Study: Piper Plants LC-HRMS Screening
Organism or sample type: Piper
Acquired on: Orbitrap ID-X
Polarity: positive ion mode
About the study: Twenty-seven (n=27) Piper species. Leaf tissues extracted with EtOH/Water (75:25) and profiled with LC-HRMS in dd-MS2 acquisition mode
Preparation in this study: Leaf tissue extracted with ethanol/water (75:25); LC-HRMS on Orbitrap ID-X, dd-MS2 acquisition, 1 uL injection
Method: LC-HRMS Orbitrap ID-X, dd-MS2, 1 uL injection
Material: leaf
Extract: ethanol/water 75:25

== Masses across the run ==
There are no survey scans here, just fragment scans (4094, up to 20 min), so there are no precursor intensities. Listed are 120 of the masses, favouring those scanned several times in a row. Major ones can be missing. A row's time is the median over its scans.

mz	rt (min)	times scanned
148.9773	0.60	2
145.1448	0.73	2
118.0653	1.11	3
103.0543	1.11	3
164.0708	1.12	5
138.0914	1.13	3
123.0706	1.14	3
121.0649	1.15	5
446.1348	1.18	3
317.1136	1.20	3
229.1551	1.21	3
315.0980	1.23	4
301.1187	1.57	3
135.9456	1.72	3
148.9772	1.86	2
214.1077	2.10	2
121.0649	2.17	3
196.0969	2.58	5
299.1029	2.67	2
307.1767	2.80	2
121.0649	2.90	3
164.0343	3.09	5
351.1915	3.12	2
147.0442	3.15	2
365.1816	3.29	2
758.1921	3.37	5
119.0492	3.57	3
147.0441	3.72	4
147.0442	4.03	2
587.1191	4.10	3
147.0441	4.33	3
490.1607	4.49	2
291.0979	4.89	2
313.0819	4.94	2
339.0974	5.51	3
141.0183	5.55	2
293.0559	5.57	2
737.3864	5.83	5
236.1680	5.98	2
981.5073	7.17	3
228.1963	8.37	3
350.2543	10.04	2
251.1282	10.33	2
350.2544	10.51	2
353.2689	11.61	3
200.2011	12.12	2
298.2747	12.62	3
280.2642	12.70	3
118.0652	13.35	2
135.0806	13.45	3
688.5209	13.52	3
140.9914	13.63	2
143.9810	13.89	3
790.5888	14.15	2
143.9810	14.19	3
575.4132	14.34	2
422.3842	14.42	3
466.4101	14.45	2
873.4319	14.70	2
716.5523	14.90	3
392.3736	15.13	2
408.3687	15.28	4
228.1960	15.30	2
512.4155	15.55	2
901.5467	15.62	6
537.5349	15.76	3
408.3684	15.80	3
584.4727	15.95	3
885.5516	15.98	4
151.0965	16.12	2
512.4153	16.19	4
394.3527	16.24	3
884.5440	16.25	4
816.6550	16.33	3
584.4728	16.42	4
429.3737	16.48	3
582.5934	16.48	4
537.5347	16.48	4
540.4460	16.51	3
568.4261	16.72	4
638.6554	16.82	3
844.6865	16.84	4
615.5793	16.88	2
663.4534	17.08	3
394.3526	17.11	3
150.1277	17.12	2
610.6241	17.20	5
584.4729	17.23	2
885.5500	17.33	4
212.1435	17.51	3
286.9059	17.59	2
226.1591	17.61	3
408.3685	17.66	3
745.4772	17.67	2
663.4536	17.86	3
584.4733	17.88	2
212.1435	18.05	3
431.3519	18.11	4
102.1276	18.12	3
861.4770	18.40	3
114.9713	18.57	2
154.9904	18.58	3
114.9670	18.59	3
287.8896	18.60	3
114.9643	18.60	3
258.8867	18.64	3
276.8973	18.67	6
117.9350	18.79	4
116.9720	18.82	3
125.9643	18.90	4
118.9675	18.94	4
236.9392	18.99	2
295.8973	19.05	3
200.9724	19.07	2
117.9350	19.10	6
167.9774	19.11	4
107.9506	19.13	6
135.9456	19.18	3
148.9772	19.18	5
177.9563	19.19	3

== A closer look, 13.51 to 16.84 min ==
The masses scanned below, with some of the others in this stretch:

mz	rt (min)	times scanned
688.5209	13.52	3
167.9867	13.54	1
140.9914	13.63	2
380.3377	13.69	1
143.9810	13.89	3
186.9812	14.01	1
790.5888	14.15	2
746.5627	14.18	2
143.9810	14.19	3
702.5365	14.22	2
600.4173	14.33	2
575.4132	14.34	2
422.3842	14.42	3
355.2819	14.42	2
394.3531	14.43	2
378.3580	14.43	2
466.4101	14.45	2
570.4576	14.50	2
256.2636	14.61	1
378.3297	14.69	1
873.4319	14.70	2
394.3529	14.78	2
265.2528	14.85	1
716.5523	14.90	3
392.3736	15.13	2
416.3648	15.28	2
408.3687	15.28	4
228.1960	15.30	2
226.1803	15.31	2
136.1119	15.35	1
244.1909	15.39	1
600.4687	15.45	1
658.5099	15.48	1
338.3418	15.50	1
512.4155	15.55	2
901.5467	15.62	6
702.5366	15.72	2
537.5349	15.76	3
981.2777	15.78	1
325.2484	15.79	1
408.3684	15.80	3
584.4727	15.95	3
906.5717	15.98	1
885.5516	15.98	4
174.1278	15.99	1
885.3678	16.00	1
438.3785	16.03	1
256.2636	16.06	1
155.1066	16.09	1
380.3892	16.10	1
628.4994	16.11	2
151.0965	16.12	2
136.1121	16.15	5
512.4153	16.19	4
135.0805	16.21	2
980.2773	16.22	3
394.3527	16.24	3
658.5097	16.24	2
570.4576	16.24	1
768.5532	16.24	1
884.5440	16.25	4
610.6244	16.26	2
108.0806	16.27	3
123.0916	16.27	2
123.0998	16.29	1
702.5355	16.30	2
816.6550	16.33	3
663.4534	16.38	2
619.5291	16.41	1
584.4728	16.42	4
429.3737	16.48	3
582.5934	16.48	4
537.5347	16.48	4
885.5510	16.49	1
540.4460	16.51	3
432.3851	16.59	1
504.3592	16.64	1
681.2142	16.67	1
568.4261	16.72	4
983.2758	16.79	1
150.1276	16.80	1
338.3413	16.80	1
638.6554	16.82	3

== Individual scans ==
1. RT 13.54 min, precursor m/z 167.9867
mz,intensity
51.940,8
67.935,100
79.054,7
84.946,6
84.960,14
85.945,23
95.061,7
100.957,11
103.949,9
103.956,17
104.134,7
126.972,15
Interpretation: Reads as inorganic or metal-containing ion.

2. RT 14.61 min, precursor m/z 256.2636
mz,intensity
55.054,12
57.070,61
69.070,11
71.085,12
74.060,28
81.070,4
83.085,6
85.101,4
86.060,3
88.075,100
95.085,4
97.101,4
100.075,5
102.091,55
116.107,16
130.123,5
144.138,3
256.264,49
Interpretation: Palmitamide, C16H33NO, [M+H]+, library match (level 2). SMILES CCCCCCCCCCCCCCCC(N)=O Chain, branch and double-bond positions are not determined. Compound class: Fatty Acyls.
Fragment ions: 256.264 = precursor | 130.123 = C7H16NO+ | 116.107 = C6H14NO+ | 102.091 = C5H12NO+ | 100.075 = C5H10NO+ | 97.101 = C7H13+ | 95.085 = C7H11+ | 88.075 = C4H10NO+ | 86.060 = C4H8NO+ | 85.101 = C6H13+ | 83.085 = C6H11+ | 81.070 = C6H9+ | 74.060 = C3H8NO+ | 71.085 = C5H11+ | 69.070 = C5H9+ | 57.070 = C4H9+ | 55.054 = C4H7+

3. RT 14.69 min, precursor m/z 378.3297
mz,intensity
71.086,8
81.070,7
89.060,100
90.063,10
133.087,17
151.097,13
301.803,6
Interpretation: Low-mass fragments fit 89.060 C4H9O2+, 81.070 C6H9+, 71.086 C5H11+.

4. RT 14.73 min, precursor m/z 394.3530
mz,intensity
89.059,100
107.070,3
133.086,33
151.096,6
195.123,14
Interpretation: C21H48NO5+; most likely C21H44O5 as [M+NH4]+. No structure assigned. Class: Organooxygen compounds.
Fragment ions: 195.123 = C8H19O5+ | 151.096 = C6H15O4+
Candidates for C21H44O5 [M+NH4]+, with the chance of each: 0.13 2-[2-[2-(2-tridecoxyethoxy)ethoxy]ethoxy]ethanol, CCCCCCCCCCCCCOCCOCCOCCOCCO | 0.06 2-[2-[2-(2-tridecan-7-yloxyethoxy)ethoxy]ethoxy]ethanol, CCCCCCC(CCCCCC)OCCOCCOCCOCCO | 0.04 CCCCCCCCCCCC(C)OCCOCCOCCOCCO (in silico) | 0.77 not listed

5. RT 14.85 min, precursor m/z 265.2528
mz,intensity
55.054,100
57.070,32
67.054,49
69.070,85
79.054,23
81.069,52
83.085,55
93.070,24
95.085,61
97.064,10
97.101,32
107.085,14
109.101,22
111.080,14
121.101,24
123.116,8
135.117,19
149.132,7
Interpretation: Lipid FA 18:1 (C18H34O2, [M+H-H2O]+), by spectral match. Belongs to fatty acid.
Fragment ions: 149.132 = C11H17+ | 135.117 = C10H15+ | 123.116 = C9H15+ | 121.101 = C9H13+ | 111.080 = C7H11O+ | 109.101 = C8H13+ | 107.085 = C8H11+ | 97.101 = C7H13+ | 97.064 = C6H9O+ | 95.085 = C7H11+ | 93.070 = C7H9+ | 83.085 = C6H11+ | 81.069 = C6H9+ | 79.054 = C6H7+ | 69.070 = C5H9+ | 67.054 = C5H7+ | 57.070 = C4H9+ | 55.054 = C4H7+

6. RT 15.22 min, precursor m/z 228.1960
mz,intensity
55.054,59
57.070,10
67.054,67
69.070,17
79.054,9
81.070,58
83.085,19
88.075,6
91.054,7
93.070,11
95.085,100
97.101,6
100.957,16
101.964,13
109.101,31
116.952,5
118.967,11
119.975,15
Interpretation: Composition C13H26NO2+; not identified further.
Fragment ions: 109.101 = C8H13+ | 97.101 = C7H13+ | 95.085 = C7H11+ | 93.070 = C7H9+ | 91.054 = C7H7+ | 88.075 = C4H10NO+ | 83.085 = C6H11+ | 81.070 = C6H9+ | 79.054 = C6H7+ | 69.070 = C5H9+ | 67.054 = C5H7+ | 57.070 = C4H9+ | 55.054 = C4H7+

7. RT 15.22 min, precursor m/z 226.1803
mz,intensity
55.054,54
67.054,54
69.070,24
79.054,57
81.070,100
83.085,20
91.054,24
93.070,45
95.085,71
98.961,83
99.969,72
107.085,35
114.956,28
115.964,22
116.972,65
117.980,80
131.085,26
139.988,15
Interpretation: Composition C13H24NO2+; not identified further. Another ion of the same compound would help confirm this.
Fragment ions: 131.085 = C10H11+ | 107.085 = C8H11+ | 95.085 = C7H11+ | 93.070 = C7H9+ | 91.054 = C7H7+ | 83.085 = C6H11+ | 81.070 = C6H9+ | 79.054 = C6H7+ | 69.070 = C5H9+ | 67.054 = C5H7+ | 55.054 = C4H7+

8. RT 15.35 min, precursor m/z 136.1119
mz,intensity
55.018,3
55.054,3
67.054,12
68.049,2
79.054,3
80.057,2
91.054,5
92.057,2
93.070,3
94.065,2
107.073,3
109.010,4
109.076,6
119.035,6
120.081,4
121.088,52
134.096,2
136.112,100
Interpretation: Composition C9H14N+; not identified further.
Fragment ions: 136.112 = precursor | 121.088 = C8H11N+• | 120.081 = C8H10N+ (CH4 lost) | 94.065 = C6H8N+ (C3H6 lost) | 93.070 = C7H9+ (C2H5N lost) | 91.054 = C7H7+ (C2H7N lost) | 79.054 = C6H7+ (C3H7N lost) | 67.054 = C5H7+ (C4H7N lost) | 55.054 = C4H7+ (C5H7N lost)

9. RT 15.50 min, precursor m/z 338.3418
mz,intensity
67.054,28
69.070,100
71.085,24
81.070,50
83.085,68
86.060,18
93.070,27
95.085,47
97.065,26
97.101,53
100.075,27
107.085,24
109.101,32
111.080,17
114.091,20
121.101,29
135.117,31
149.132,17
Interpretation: FA 22:1 amide, C22H43NO, [M+H]+ (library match). (fatty acid amide).
Fragment ions: 149.132 = C11H17+ | 135.117 = C10H15+ | 121.101 = C9H13+ | 114.091 = C6H12NO+ | 111.080 = C7H11O+ | 109.101 = C8H13+ | 107.085 = C8H11+ | 100.075 = C5H10NO+ | 97.101 = C7H13+ | 97.065 = C6H9O+ | 95.085 = C7H11+ | 93.070 = C7H9+ | 86.060 = C4H8NO+ | 83.085 = C6H11+ | 81.070 = C6H9+ | 71.085 = C5H11+ | 69.070 = C5H9+ | 67.054 = C5H7+

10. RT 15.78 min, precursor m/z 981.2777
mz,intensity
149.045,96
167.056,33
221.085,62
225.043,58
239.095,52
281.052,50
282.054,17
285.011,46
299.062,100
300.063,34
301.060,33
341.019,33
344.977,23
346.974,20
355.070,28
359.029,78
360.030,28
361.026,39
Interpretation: Low-mass fragments fit 167.056 C6H7N4O2+.

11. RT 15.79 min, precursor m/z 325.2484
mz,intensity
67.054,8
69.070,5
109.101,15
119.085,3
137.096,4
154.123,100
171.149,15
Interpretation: C18H33N2O3+; most likely C18H32N2O3 as [M+H]+. No structure assigned.
Fragment ions: 171.149 = C9H19N2O+ | 154.123 = C9H16NO+ | 137.096 = C9H13O+ | 109.101 = C8H13+ | 69.070 = C5H9+ | 67.054 = C5H7+

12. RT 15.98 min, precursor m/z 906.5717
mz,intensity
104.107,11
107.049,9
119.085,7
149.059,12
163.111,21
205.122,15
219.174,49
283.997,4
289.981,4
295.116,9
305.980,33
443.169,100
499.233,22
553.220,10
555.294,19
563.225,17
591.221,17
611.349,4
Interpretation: Low-mass fragments fit 163.111 C11H15O+, 119.085 C9H11+, 107.049 C7H7O+, 104.107 C5H14NO+.

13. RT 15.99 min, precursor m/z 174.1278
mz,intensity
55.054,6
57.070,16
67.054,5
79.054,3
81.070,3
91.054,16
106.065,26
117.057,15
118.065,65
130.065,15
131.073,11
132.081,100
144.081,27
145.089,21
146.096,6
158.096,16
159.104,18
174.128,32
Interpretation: [M+H]+, C12H15N, CC1=CC(C)(C)Nc2ccccc21, 2,2,4-Trimethyl-1,2-dihydroquinoline [level 2]. Belongs to Organoheterocyclic compounds > Quinolines and derivatives.
Fragment ions: 174.128 = precursor | 159.104 = C11H13N+• | 158.096 = C11H12N+ (CH4 lost) | 146.096 = C10H12N+ (C2H4 lost) | 145.089 = C10H11N+• | 144.081 = C10H10N+ (C2H6 lost) | 132.081 = C9H10N+ (C3H6 lost) | 131.073 = C9H9N+• | 130.065 = C9H8N+ (C3H8 lost) | 118.065 = C8H8N+ (C4H8 lost) | 117.057 = C8H7N+• | 106.065 = C7H8N+ (C5H8 lost) | 91.054 = C7H7+ (C5H9N lost) | 79.054 = C6H7+ (C6H9N lost) | 57.070 = C4H9+

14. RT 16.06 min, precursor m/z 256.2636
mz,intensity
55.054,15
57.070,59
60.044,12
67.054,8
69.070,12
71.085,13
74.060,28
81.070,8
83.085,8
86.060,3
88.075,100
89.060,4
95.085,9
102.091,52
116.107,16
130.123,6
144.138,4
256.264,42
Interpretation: Putatively Palmitamide (C16H33NO, [M+H]+): CCCCCCCCCCCCCCCC(N)=O The spectrum does not place double bonds or branches. Compound class: Fatty Acyls.
Fragment ions: 256.264 = precursor | 130.123 = C7H16NO+ | 116.107 = C6H14NO+ | 102.091 = C5H12NO+ | 95.085 = C7H11+ | 88.075 = C4H10NO+ | 86.060 = C4H8NO+ | 83.085 = C6H11+ | 81.070 = C6H9+ | 74.060 = C3H8NO+ | 71.085 = C5H11+ | 69.070 = C5H9+ | 67.054 = C5H7+ | 57.070 = C4H9+ | 55.054 = C4H7+

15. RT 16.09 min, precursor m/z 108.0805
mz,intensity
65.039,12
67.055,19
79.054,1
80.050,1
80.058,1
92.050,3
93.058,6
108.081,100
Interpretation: Composition C7H10N+; not identified further. Class: Pyridines and derivatives.
Fragment ions: 108.081 = precursor | 93.058 = C6H7N+• | 92.050 = C6H6N+ (CH4 lost) | 80.050 = C5H6N+ (C2H4 lost) | 79.054 = C6H7+ (CH3N lost) | 67.055 = C5H7+ (C2H3N lost) | 65.039 = C5H5+ (C2H5N lost)

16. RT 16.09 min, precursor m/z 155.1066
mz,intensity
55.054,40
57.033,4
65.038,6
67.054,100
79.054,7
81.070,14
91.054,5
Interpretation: Composition C9H15O2+; not identified further.
Fragment ions: 91.054 = C7H7+ | 81.070 = C6H9+ (C3H6O2 lost) | 79.054 = C6H7+ (C3H8O2 lost) | 67.054 = C5H7+ (C4H8O2 lost) | 65.038 = C5H5+ (C4H10O2 lost) | 57.033 = C3H5O+ (C6H10O lost) | 55.054 = C4H7+

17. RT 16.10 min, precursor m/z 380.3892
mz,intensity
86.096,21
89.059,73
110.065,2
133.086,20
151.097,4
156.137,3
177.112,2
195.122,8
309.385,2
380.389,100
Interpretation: Tentative composition C25H50NO+. This scan alone may not settle the call.

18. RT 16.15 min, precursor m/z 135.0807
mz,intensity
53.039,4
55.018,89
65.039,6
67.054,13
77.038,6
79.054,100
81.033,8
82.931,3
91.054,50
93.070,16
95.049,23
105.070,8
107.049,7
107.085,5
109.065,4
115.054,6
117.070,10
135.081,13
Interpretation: Composition C9H11O+; not identified further.
Fragment ions: 135.081 = precursor | 117.070 = C9H9+ (H2O lost) | 107.085 = C8H11+ (CO lost) | 107.049 = C7H7O+ (C2H4 lost) | 105.070 = C8H9+ (CH2O lost) | 95.049 = C6H7O+ (C3H4 lost) | 93.070 = C7H9+ (C2H2O lost) | 91.054 = C7H7+ (C2H4O lost) | 81.033 = C5H5O+ (C4H6 lost) | 79.054 = C6H7+ (C3H4O lost) | 77.038 = C6H5+ (C3H6O lost) | 67.054 = C5H7+ (C4H4O lost) | 65.039 = C5H5+ (C4H6O lost) | 55.018 = C3H3O+ (C6H8 lost)

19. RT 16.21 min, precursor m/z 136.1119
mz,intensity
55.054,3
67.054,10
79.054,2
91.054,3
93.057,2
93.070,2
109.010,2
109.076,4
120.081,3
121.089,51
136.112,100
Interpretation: Composition C9H14N+; not identified further.
Fragment ions: 136.112 = precursor | 121.089 = C8H11N+• | 120.081 = C8H10N+ (CH4 lost) | 93.070 = C7H9+ (C2H5N lost) | 91.054 = C7H7+ (C2H7N lost) | 79.054 = C6H7+ (C3H7N lost) | 67.054 = C5H7+ (C4H7N lost) | 55.054 = C4H7+ (C5H7N lost)

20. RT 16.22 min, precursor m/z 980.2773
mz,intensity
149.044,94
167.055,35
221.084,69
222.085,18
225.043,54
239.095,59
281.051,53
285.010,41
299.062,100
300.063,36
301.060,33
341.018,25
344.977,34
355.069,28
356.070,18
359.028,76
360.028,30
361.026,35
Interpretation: Low-mass fragments fit 149.044 C5H9O5+.

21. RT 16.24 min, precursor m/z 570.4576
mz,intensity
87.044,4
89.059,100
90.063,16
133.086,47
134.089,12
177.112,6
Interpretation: C29H64NO9+; most likely C29H60O9 as [M+NH4]+. No structure assigned. Class: Organooxygen compounds.
Fragment ions: 177.112 = C8H17O4+ | 133.086 = C6H13O3+ | 89.059 = C4H9O2+ | 87.044 = C4H7O2+
Candidates for C29H60O9 [M+NH4]+, with the chance of each: 0.26 CCCCCCCCCCCC(C)OCCOCCOCCOCCOCCOCCOCCOCCO | 0.14 CCCCCCCCCCCCCOCCOCCOCCOCCOCCOCCOCCOCCO | 0.04 CCCCCCCCCCC(CC)OCCOCCOCCOCCOCCOCCOCCOCCO (in silico) | 0.03 CCCCCCC(CCCCCC)OCCOCCOCCOCCOCCOCCOCCOCCO (in silico) | 0.53 not listed

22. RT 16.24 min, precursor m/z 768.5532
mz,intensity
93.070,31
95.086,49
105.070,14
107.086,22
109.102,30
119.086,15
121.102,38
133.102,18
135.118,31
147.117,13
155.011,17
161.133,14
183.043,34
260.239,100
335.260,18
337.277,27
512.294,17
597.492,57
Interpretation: Tentative composition C43H79NO8P+.
Fragment ions: 597.492 = C42H63NO+• | 335.260 = C24H33N+• | 183.043 = C12H7O2+ | 147.117 = C11H15+ | 135.118 = C10H15+ | 121.102 = C9H13+ | 119.086 = C9H11+ | 109.102 = C8H13+ | 107.086 = C8H11+ | 105.070 = C8H9+ | 95.086 = C7H11+ | 93.070 = C7H9+

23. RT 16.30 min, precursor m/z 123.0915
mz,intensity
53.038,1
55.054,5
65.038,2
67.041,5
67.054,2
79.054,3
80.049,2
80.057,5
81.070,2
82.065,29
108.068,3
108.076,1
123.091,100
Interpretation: Formula C7H10N2, ion [M+H]+. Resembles 2,3,5-Trimethylpyrazine (Cc1cnc(C)c(C)n1) but not peak for peak; possibly an isomer. Class: Diazines.
Fragment ions: 123.091 = precursor | 82.065 = C5H8N+ (C2H3N lost) | 80.049 = C5H6N+ (C2H5N lost) | 55.054 = C4H7+ (C3H4N2 lost) | 53.038 = C4H5+ (C3H6N2 lost)

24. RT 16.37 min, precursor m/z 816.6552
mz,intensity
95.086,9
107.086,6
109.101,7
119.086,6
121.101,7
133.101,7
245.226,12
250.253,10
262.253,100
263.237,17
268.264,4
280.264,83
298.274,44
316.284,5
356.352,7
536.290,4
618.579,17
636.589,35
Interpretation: [M+H]+ of HexCer 40:1;O4, C46H89NO10.
Fragment ions: 618.579 = C40H76NO3+ | 356.352 = C22H46NO2+ | 316.284 = C18H38NO3+ | 298.274 = C18H36NO2+ | 280.264 = C18H34NO+ | 268.264 = C17H34NO+ | 263.237 = C18H31O+ | 262.253 = C18H32N+ | 250.253 = C17H32N+ | 245.226 = C18H29+ | 133.101 = C10H13+ | 121.101 = C9H13+ | 119.086 = C9H11+ | 109.101 = C8H13+ | 107.086 = C8H11+ | 95.086 = C7H11+

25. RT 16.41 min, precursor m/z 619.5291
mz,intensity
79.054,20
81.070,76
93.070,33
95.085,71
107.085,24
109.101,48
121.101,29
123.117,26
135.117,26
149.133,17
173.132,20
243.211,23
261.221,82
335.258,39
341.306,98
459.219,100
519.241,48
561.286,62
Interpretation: Composition C39H71O5+; not identified further. Class: Glycerolipids.
Fragment ions: 341.306 = C21H41O3+ | 335.258 = C21H35O3+ | 261.221 = C18H29O+ | 243.211 = C18H27+ | 173.132 = C13H17+ | 149.133 = C11H17+ | 135.117 = C10H15+ | 123.117 = C9H15+ | 121.101 = C9H13+ | 109.101 = C8H13+ | 107.085 = C8H11+ | 95.085 = C7H11+ | 93.070 = C7H9+ | 81.070 = C6H9+ | 79.054 = C6H7+

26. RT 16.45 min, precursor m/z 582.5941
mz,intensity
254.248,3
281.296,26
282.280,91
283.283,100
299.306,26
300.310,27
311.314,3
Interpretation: Tentative composition C36H76N3O2+.

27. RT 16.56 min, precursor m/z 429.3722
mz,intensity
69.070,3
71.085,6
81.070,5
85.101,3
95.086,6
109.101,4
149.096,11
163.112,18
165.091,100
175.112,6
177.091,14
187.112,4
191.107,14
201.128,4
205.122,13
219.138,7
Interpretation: Composition C29H49O2+; not identified further. Class: Prenol lipids.
Fragment ions: 219.138 = C14H19O2+ | 205.122 = C13H17O2+ | 191.107 = C12H15O2+ | 177.091 = C11H13O2+ | 175.112 = C12H15O+ | 165.091 = C10H13O2+ | 163.112 = C11H15O+ | 149.096 = C10H13O+ | 95.086 = C7H11+ | 81.070 = C6H9+ | 71.085 = C5H11+
Candidates for C29H48O2 [M+H]+, with the chance of each: 0.26 Cc1c(C)c2c(c(C)c1O)CCC(C)(C=CCC(C)CCCC(C)CCCC(C)C)O2 | 0.74 not listed

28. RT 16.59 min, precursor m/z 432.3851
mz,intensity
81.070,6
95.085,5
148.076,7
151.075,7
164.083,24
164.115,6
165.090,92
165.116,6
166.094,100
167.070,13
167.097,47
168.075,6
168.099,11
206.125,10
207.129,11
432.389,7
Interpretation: Low-mass fragments fit 167.070 C9H11O3+, 151.075 C9H11O2+, 81.070 C6H9+.

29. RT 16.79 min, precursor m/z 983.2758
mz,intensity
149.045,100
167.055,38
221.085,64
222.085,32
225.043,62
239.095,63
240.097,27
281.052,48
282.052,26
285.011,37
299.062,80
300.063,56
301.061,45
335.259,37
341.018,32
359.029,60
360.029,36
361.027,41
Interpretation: Unassigned.

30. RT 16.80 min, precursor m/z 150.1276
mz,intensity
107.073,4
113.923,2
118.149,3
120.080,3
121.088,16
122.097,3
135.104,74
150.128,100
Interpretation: Composition C10H16N+; not identified further.
Fragment ions: 150.128 = precursor | 135.104 = C9H13N+• | 122.097 = C8H12N+ (C2H4 lost) | 121.088 = C8H11N+•

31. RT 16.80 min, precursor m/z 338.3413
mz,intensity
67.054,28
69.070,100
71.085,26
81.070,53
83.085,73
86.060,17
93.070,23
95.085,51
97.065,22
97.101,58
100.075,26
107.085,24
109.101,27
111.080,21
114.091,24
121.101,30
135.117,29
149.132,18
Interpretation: Lipid FA 22:1 amide (C22H43NO, [M+H]+), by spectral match. (fatty acid amide).
Fragment ions: 149.132 = C11H17+ | 135.117 = C10H15+ | 121.101 = C9H13+ | 114.091 = C6H12NO+ | 111.080 = C7H11O+ | 109.101 = C8H13+ | 107.085 = C8H11+ | 100.075 = C5H10NO+ | 97.101 = C7H13+ | 97.065 = C6H9O+ | 95.085 = C7H11+ | 93.070 = C7H9+ | 86.060 = C4H8NO+ | 83.085 = C6H11+ | 81.070 = C6H9+ | 71.085 = C5H11+ | 69.070 = C5H9+ | 67.054 = C5H7+

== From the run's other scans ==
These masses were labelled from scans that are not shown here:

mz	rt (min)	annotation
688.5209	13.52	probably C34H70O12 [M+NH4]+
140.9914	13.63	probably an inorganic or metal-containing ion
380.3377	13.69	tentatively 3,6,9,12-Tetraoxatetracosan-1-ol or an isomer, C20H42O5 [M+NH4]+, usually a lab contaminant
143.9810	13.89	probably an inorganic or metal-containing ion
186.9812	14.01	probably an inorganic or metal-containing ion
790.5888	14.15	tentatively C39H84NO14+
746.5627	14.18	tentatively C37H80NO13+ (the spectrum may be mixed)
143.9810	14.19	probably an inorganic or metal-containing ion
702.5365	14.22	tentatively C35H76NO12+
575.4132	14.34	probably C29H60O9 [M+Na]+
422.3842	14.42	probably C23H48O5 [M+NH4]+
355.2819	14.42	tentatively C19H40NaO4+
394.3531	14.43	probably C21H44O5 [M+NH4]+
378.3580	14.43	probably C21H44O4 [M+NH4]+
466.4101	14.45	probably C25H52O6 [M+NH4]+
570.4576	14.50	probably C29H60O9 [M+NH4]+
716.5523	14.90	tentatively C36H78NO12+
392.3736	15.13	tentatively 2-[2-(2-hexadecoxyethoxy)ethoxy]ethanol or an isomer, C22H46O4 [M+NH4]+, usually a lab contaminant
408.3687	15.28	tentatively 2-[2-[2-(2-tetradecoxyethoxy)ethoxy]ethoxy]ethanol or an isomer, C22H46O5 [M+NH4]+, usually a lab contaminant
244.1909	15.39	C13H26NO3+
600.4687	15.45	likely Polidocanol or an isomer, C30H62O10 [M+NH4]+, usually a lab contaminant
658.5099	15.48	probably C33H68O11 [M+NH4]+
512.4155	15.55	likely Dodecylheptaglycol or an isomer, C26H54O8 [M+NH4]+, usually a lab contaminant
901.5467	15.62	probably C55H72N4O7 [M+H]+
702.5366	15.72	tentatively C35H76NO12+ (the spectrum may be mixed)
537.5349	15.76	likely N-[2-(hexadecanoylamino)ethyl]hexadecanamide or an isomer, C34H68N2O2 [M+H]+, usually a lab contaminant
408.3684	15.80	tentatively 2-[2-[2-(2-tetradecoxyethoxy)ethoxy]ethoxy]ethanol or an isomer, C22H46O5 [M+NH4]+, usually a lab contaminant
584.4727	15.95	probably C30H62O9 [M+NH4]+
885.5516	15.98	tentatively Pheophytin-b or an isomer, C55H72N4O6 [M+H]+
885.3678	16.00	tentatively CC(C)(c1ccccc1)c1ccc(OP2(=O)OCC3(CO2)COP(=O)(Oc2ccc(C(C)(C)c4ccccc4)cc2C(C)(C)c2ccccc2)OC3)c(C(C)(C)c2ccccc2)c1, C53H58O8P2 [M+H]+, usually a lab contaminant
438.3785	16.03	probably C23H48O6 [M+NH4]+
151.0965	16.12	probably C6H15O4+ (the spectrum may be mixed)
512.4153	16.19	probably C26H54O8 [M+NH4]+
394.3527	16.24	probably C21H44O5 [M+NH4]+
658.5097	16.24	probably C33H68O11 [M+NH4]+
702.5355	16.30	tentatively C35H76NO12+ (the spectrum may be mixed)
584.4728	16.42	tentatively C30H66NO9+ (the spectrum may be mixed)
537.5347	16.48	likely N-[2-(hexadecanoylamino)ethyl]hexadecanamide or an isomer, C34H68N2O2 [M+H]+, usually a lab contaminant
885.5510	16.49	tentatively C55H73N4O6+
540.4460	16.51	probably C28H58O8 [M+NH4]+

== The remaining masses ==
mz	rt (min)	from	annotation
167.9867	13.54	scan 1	probably an inorganic or metal-containing ion
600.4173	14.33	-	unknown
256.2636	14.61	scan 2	putatively Palmitamide or an isomer, C16H33NO [M+H]+, usually a lab contaminant
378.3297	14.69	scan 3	unknown
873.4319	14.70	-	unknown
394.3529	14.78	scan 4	probably C21H44O5 [M+NH4]+
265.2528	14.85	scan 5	putatively FA 18:1, C18H34O2 [M+H-H2O]+
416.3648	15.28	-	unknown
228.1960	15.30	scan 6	C13H26NO2+
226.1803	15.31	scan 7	probably C13H24NO2+
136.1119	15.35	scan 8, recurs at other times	C9H14N+ (perhaps background, or a peak's tail)
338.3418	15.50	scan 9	putatively FA 22:1 amide, C22H43NO [M+H]+, usually a lab contaminant
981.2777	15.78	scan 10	unknown
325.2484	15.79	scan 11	probably C18H32N2O3 [M+H]+
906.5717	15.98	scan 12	unknown
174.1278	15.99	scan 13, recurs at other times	putatively 2,2,4-Trimethyl-1,2-dihydroquinoline, C12H15N [M+H]+, usually a lab contaminant (perhaps background, or a peak's tail)
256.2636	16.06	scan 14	putatively Palmitamide or an isomer, C16H33NO [M+H]+, usually a lab contaminant
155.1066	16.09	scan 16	C9H15O2+
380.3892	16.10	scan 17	tentatively C25H50NO+
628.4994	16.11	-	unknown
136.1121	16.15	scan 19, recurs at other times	C9H14N+ (perhaps background, or a peak's tail)
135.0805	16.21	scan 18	C9H11O+
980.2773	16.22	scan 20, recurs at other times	unknown (perhaps background, or a peak's tail)
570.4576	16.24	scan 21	probably C29H60O9 [M+NH4]+
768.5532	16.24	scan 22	tentatively C43H79NO8P+
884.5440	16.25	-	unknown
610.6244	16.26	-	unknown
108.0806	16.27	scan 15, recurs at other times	C7H10N+ (perhaps background, or a peak's tail)
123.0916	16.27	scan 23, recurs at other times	tentatively 2,3,5-Trimethylpyrazine or an isomer, C7H10N2 [M+H]+ (perhaps background, or a peak's tail)
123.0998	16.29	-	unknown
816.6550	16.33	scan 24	HexCer 40:1;O4, C46H89NO10 [M+H]+
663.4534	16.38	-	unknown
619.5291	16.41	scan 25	C39H71O5+
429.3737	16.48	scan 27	C29H49O2+
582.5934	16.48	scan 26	tentatively C36H76N3O2+
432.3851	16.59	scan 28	unknown
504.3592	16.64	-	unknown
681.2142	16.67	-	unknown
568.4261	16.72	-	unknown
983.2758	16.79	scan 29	unknown
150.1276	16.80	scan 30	C10H16N+
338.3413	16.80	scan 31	putatively FA 22:1 amide, C22H43NO [M+H]+, usually a lab contaminant
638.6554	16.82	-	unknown